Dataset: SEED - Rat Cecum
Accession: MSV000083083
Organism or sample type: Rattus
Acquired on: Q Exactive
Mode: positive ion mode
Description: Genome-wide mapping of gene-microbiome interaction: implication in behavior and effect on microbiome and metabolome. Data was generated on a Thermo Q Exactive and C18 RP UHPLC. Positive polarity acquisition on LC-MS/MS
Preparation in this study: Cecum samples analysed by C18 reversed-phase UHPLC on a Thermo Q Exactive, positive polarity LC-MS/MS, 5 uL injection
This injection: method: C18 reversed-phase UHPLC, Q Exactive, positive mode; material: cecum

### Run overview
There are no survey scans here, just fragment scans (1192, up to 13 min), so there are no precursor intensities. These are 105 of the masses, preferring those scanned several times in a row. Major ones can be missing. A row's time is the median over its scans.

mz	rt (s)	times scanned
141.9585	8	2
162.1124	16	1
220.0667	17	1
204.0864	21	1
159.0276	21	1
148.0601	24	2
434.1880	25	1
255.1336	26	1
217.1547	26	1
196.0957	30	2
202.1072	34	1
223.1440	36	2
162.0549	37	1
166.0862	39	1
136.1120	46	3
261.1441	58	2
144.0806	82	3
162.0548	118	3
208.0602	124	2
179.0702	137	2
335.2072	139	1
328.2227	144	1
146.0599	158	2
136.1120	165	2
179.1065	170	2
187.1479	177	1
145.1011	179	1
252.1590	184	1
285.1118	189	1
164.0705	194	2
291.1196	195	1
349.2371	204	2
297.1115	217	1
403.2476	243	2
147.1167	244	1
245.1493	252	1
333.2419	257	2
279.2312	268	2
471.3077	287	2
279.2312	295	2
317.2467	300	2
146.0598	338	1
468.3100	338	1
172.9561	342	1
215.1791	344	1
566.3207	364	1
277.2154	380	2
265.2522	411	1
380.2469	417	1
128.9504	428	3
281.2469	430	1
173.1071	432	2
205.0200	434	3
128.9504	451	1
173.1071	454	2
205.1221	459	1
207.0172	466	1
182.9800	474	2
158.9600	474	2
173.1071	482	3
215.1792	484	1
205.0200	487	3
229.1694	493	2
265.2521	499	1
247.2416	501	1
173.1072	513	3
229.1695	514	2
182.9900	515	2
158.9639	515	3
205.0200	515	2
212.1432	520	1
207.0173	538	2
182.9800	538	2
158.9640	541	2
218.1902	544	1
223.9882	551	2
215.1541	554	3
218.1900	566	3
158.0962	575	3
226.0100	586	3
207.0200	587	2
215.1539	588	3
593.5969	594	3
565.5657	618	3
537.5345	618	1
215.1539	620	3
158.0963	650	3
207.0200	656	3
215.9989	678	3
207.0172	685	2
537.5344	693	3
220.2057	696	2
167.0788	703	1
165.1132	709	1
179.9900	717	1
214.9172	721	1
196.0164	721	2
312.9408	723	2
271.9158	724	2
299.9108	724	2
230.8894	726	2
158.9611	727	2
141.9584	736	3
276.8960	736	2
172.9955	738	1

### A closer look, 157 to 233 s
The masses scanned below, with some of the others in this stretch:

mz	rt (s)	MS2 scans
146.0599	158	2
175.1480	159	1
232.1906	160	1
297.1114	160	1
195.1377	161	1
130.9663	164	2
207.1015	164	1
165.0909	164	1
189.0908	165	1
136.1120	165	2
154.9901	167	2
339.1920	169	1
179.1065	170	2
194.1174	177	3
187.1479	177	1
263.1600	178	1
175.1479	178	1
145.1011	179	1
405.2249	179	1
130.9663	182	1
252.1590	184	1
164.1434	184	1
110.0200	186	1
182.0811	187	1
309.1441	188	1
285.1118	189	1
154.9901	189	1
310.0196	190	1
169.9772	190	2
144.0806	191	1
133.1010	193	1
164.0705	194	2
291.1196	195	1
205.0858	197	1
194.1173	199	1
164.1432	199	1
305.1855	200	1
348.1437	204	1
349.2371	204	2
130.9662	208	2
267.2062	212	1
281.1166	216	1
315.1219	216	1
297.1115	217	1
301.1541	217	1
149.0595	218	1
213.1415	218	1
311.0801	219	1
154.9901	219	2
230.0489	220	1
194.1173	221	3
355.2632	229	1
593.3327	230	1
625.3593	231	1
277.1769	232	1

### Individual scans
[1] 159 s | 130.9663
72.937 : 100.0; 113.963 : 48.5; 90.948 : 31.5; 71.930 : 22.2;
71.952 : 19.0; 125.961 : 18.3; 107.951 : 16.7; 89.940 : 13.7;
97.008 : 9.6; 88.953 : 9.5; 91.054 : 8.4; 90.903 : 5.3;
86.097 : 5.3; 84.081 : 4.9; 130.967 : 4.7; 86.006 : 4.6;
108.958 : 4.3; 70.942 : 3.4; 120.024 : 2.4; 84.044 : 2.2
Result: Reads as inorganic or metal-containing ion.

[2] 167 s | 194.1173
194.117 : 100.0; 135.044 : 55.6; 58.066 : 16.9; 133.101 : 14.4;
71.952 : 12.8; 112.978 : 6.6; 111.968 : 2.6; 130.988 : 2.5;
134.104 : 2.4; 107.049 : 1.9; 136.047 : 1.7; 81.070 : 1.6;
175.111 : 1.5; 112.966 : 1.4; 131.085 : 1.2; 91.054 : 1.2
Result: Likely formula C11H16NO2 ([M]+, ion C11H16NO2+).
Peak assignments:
  194.117 precursor
  135.044 C8H7O2+ (loss of C3H9N)
  133.101 C10H13+ (loss of CH3NO2)
  58.066 C3H8N+
Candidates for C11H16NO2 [M]+, with the chance of each:
  (4-carboxyphenyl)methyl-trimethylazanium, C[N+](C)(C)Cc1ccc(C(=O)O)cc1 48%
  (3-carboxyphenyl)methyl-trimethylazanium, C[N+](C)(C)Cc1cccc(C(=O)O)c1 3%
  other 49%

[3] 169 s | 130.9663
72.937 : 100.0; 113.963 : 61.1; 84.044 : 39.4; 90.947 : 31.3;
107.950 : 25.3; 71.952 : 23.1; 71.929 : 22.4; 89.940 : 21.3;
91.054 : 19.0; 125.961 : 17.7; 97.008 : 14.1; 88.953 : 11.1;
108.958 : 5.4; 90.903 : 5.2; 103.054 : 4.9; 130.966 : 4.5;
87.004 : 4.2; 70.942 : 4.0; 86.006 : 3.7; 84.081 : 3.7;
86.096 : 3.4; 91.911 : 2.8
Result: Reads as inorganic or metal-containing ion.

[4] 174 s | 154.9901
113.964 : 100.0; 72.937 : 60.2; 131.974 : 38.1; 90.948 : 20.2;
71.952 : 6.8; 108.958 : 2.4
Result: Reads as inorganic or metal-containing ion.

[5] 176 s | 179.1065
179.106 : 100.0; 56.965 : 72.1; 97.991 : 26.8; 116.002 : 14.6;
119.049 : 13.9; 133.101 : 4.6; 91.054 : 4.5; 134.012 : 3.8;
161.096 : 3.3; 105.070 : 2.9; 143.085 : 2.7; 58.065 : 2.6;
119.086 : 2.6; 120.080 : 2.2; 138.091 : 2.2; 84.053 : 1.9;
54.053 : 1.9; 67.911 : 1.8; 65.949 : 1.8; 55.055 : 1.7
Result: Composition C11H15O2+; not identified further. A better scan would help confirm this.

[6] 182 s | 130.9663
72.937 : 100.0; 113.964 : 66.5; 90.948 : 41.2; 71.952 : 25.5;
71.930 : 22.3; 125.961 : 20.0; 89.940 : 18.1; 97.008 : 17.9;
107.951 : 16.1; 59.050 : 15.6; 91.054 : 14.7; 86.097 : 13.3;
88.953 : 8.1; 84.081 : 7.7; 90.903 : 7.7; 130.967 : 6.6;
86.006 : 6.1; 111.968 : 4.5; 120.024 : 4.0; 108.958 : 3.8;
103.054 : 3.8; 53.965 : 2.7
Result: Reads as inorganic or metal-containing ion.

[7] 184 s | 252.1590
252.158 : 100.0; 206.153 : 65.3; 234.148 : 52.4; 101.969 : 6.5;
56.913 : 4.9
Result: Likely formula C14H21NO3 ([M+H]+, ion C14H22NO3+).
Peak assignments:
  252.158 precursor
  234.148 C14H20NO2+ (loss of H2O)
  206.153 C13H20NO+ (loss of CH2O2)
Candidates for C14H21NO3 [M+H]+, with the chance of each:
  CCN1C(=O)C2C3CC4C(OC1(C(C)C)C42)C3O 11%
  CCCCC1=CC2CN(C(C)C(=O)O)CC2C1=O 7%
  CCCCN1CCC2C=CCC(C(=O)O)C2C1=O 5%
  other 77%

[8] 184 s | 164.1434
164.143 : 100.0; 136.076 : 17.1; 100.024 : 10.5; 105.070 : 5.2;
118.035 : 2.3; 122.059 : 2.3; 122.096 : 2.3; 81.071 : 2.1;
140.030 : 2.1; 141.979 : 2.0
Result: Composition C11H18N+; not identified further. A better scan would help confirm this.

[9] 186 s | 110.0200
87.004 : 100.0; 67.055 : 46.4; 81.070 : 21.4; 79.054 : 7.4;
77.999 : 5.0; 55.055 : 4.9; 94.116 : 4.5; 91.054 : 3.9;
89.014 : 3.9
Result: Reads as inorganic or metal-containing ion. A better scan would help confirm this.

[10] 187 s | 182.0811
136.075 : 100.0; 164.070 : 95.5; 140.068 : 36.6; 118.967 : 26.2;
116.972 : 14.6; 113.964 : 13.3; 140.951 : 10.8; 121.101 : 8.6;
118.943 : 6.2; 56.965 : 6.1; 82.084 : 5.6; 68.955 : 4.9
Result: Likely formula C9H11NO3 ([M+H]+, ion C9H12NO3+).
Peak assignments:
  164.070 C9H10NO2+ (loss of H2O)
  136.075 C8H10NO+ (loss of CH2O2)
Candidates for C9H11NO3 [M+H]+, with the chance of each:
  Tyrosine, NC(Cc1ccc(O)cc1)C(=O)O 13%
  other 87%

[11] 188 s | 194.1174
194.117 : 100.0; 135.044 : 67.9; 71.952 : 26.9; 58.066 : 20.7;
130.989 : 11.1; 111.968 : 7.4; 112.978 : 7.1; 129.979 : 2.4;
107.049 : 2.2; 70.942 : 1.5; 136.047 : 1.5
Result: Likely formula C11H16NO2 ([M]+, ion C11H16NO2+).
Peak assignments:
  194.117 precursor
  135.044 C8H7O2+ (loss of C3H9N)
  58.066 C3H8N+
Candidates for C11H16NO2 [M]+, with the chance of each:
  (4-carboxyphenyl)methyl-trimethylazanium, C[N+](C)(C)Cc1ccc(C(=O)O)cc1 48%
  (3-carboxyphenyl)methyl-trimethylazanium, C[N+](C)(C)Cc1cccc(C(=O)O)c1 3%
  other 49%

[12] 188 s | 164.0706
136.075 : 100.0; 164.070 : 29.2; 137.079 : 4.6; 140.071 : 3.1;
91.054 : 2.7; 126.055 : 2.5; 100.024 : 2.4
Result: Composition C9H10NO2+; not identified further. A better scan would help confirm this.
Peak assignments:
  164.070 precursor
  136.075 C8H10NO+ (loss of CO)

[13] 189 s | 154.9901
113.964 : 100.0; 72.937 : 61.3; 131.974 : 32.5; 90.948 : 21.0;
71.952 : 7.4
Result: Reads as inorganic or metal-containing ion.

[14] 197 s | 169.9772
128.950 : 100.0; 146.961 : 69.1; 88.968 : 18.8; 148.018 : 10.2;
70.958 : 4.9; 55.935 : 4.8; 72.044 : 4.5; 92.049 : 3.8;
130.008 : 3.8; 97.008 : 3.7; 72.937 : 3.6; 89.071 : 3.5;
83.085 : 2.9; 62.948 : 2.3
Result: Reads as inorganic or metal-containing ion.

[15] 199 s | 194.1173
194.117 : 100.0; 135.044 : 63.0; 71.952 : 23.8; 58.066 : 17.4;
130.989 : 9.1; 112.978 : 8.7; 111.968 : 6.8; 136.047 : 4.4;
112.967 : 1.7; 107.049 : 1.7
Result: Likely formula C11H16NO2 ([M]+, ion C11H16NO2+).
Peak assignments:
  194.117 precursor
  135.044 C8H7O2+ (loss of C3H9N)
  58.066 C3H8N+
Candidates for C11H16NO2 [M]+, with the chance of each:
  (4-carboxyphenyl)methyl-trimethylazanium, C[N+](C)(C)Cc1ccc(C(=O)O)cc1 48%
  (3-carboxyphenyl)methyl-trimethylazanium, C[N+](C)(C)Cc1cccc(C(=O)O)c1 3%
  other 49%

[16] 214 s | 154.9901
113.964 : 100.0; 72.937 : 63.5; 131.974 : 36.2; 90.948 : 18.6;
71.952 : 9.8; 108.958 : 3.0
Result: Reads as inorganic or metal-containing ion.

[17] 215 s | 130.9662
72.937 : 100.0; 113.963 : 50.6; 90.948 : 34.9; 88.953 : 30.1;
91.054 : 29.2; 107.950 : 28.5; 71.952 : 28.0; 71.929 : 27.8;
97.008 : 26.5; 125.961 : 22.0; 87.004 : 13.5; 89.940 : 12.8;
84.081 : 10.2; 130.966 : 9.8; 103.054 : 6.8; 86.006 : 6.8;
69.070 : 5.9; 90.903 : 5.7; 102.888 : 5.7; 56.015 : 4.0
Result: Reads as inorganic or metal-containing ion.

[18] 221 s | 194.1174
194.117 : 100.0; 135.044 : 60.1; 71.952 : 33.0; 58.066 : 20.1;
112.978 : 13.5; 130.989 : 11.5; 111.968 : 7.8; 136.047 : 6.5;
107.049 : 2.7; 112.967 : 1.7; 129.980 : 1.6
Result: Likely formula C11H16NO2 ([M]+, ion C11H16NO2+).
Peak assignments:
  194.117 precursor
  135.044 C8H7O2+ (loss of C3H9N)
  107.049 C7H7O+ (loss of C4H9NO)
  58.066 C3H8N+
Candidates for C11H16NO2 [M]+, with the chance of each:
  (4-carboxyphenyl)methyl-trimethylazanium, C[N+](C)(C)Cc1ccc(C(=O)O)cc1 48%
  (3-carboxyphenyl)methyl-trimethylazanium, C[N+](C)(C)Cc1cccc(C(=O)O)c1 3%
  other 49%

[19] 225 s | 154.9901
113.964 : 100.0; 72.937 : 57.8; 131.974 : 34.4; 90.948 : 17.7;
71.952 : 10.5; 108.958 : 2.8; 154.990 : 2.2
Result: Reads as inorganic or metal-containing ion.

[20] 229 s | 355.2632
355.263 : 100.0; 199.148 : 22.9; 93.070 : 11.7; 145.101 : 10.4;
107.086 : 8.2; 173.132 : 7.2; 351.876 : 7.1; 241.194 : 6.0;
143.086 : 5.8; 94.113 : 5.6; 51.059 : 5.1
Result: Composition C24H35O2+; not identified further. A better scan would help confirm this.
Peak assignments:
  355.263 precursor
  241.194 C18H25+
  199.148 C15H19+
  173.132 C13H17+
  145.101 C11H13+
  143.086 C11H11+
  107.086 C8H11+
  93.070 C7H9+
Candidates, with the chance of each:
  C#CCC(C)C1CCC2C3CC(=O)C4CC(=O)CCC4(C)C3CCC12C as [M+H]+ 11%
  CC(CCC(=O)O)C1CCC2C3CC(=O)C4CC(O)CCC4(C)C3CCC12C as [M+H-2H2O]+ 7%
  CC12CCC(O)CC1=CC(=O)C1C2CCC2(C)C(C3=CCCC3)CCC12 as [M+H]+ 5%
  CC(CCC=O)C1CCC2C3C=CC4=CC(=O)CCC4(C)C3CCC12C as [M+H]+ 3%
  other 74%

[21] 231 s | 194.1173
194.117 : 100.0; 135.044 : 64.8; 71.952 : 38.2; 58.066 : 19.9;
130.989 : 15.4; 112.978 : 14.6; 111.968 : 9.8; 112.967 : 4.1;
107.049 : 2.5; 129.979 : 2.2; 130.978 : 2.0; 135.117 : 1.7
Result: Likely formula C11H16NO2 ([M]+, ion C11H16NO2+).
Peak assignments:
  194.117 precursor
  135.044 C8H7O2+ (loss of C3H9N)
  58.066 C3H8N+
Candidates for C11H16NO2 [M]+, with the chance of each:
  (4-carboxyphenyl)methyl-trimethylazanium, C[N+](C)(C)Cc1ccc(C(=O)O)cc1 48%
  (3-carboxyphenyl)methyl-trimethylazanium, C[N+](C)(C)Cc1cccc(C(=O)O)c1 3%
  other 49%

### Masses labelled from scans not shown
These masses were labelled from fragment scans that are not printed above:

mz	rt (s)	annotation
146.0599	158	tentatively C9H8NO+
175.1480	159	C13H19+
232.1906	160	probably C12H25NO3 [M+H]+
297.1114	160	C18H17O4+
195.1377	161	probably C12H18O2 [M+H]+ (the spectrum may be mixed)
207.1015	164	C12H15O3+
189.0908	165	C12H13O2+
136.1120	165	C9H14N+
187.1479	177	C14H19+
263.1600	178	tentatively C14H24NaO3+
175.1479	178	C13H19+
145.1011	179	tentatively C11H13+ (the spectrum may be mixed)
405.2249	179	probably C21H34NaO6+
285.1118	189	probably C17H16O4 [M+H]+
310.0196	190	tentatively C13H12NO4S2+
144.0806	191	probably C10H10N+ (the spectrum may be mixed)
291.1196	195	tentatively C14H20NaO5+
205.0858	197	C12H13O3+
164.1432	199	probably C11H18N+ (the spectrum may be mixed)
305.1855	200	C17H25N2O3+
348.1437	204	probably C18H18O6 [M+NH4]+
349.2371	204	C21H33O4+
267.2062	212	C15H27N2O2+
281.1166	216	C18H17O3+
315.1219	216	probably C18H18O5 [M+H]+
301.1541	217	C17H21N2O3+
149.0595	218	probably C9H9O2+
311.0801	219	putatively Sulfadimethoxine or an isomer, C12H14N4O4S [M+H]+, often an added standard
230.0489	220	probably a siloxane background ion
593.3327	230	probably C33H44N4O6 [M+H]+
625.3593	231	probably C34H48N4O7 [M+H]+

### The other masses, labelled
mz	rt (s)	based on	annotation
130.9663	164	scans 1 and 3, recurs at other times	probably an inorganic or metal-containing ion (perhaps background, or a peak's tail)
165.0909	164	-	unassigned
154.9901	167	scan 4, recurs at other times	probably an inorganic or metal-containing ion (perhaps background, or a peak's tail)
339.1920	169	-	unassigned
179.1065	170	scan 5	probably C11H15O2+
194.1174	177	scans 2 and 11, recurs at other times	probably C11H16NO2 [M]+ (perhaps background, or a peak's tail)
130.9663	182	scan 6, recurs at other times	probably an inorganic or metal-containing ion (perhaps background, or a peak's tail)
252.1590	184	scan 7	probably C14H21NO3 [M+H]+
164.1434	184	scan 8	probably C11H18N+
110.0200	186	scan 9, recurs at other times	probably an inorganic or metal-containing ion (perhaps background, or a peak's tail)
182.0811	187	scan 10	probably C9H11NO3 [M+H]+
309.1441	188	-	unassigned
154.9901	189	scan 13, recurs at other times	probably an inorganic or metal-containing ion (perhaps background, or a peak's tail)
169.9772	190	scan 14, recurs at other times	probably an inorganic or metal-containing ion (perhaps background, or a peak's tail)
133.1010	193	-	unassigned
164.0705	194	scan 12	probably C9H10NO2+
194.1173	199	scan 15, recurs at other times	probably C11H16NO2 [M]+ (perhaps background, or a peak's tail)
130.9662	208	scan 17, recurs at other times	probably an inorganic or metal-containing ion (perhaps background, or a peak's tail)
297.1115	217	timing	probably [M+H-H2O]+ of the molecule that gives 315.1219 (C18H18O5)
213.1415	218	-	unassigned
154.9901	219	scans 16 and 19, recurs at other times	probably an inorganic or metal-containing ion (perhaps background, or a peak's tail)
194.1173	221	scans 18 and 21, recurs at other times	probably C11H16NO2 [M]+ (perhaps background, or a peak's tail)
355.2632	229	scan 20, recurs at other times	probably C24H35O2+ (perhaps background, or a peak's tail)
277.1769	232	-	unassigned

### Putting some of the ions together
- At 216 s, 2 masses probably come from one molecule, C18H18O5: 315.1219 [M+H]+ and 297.1115 [M+H-H2O]+.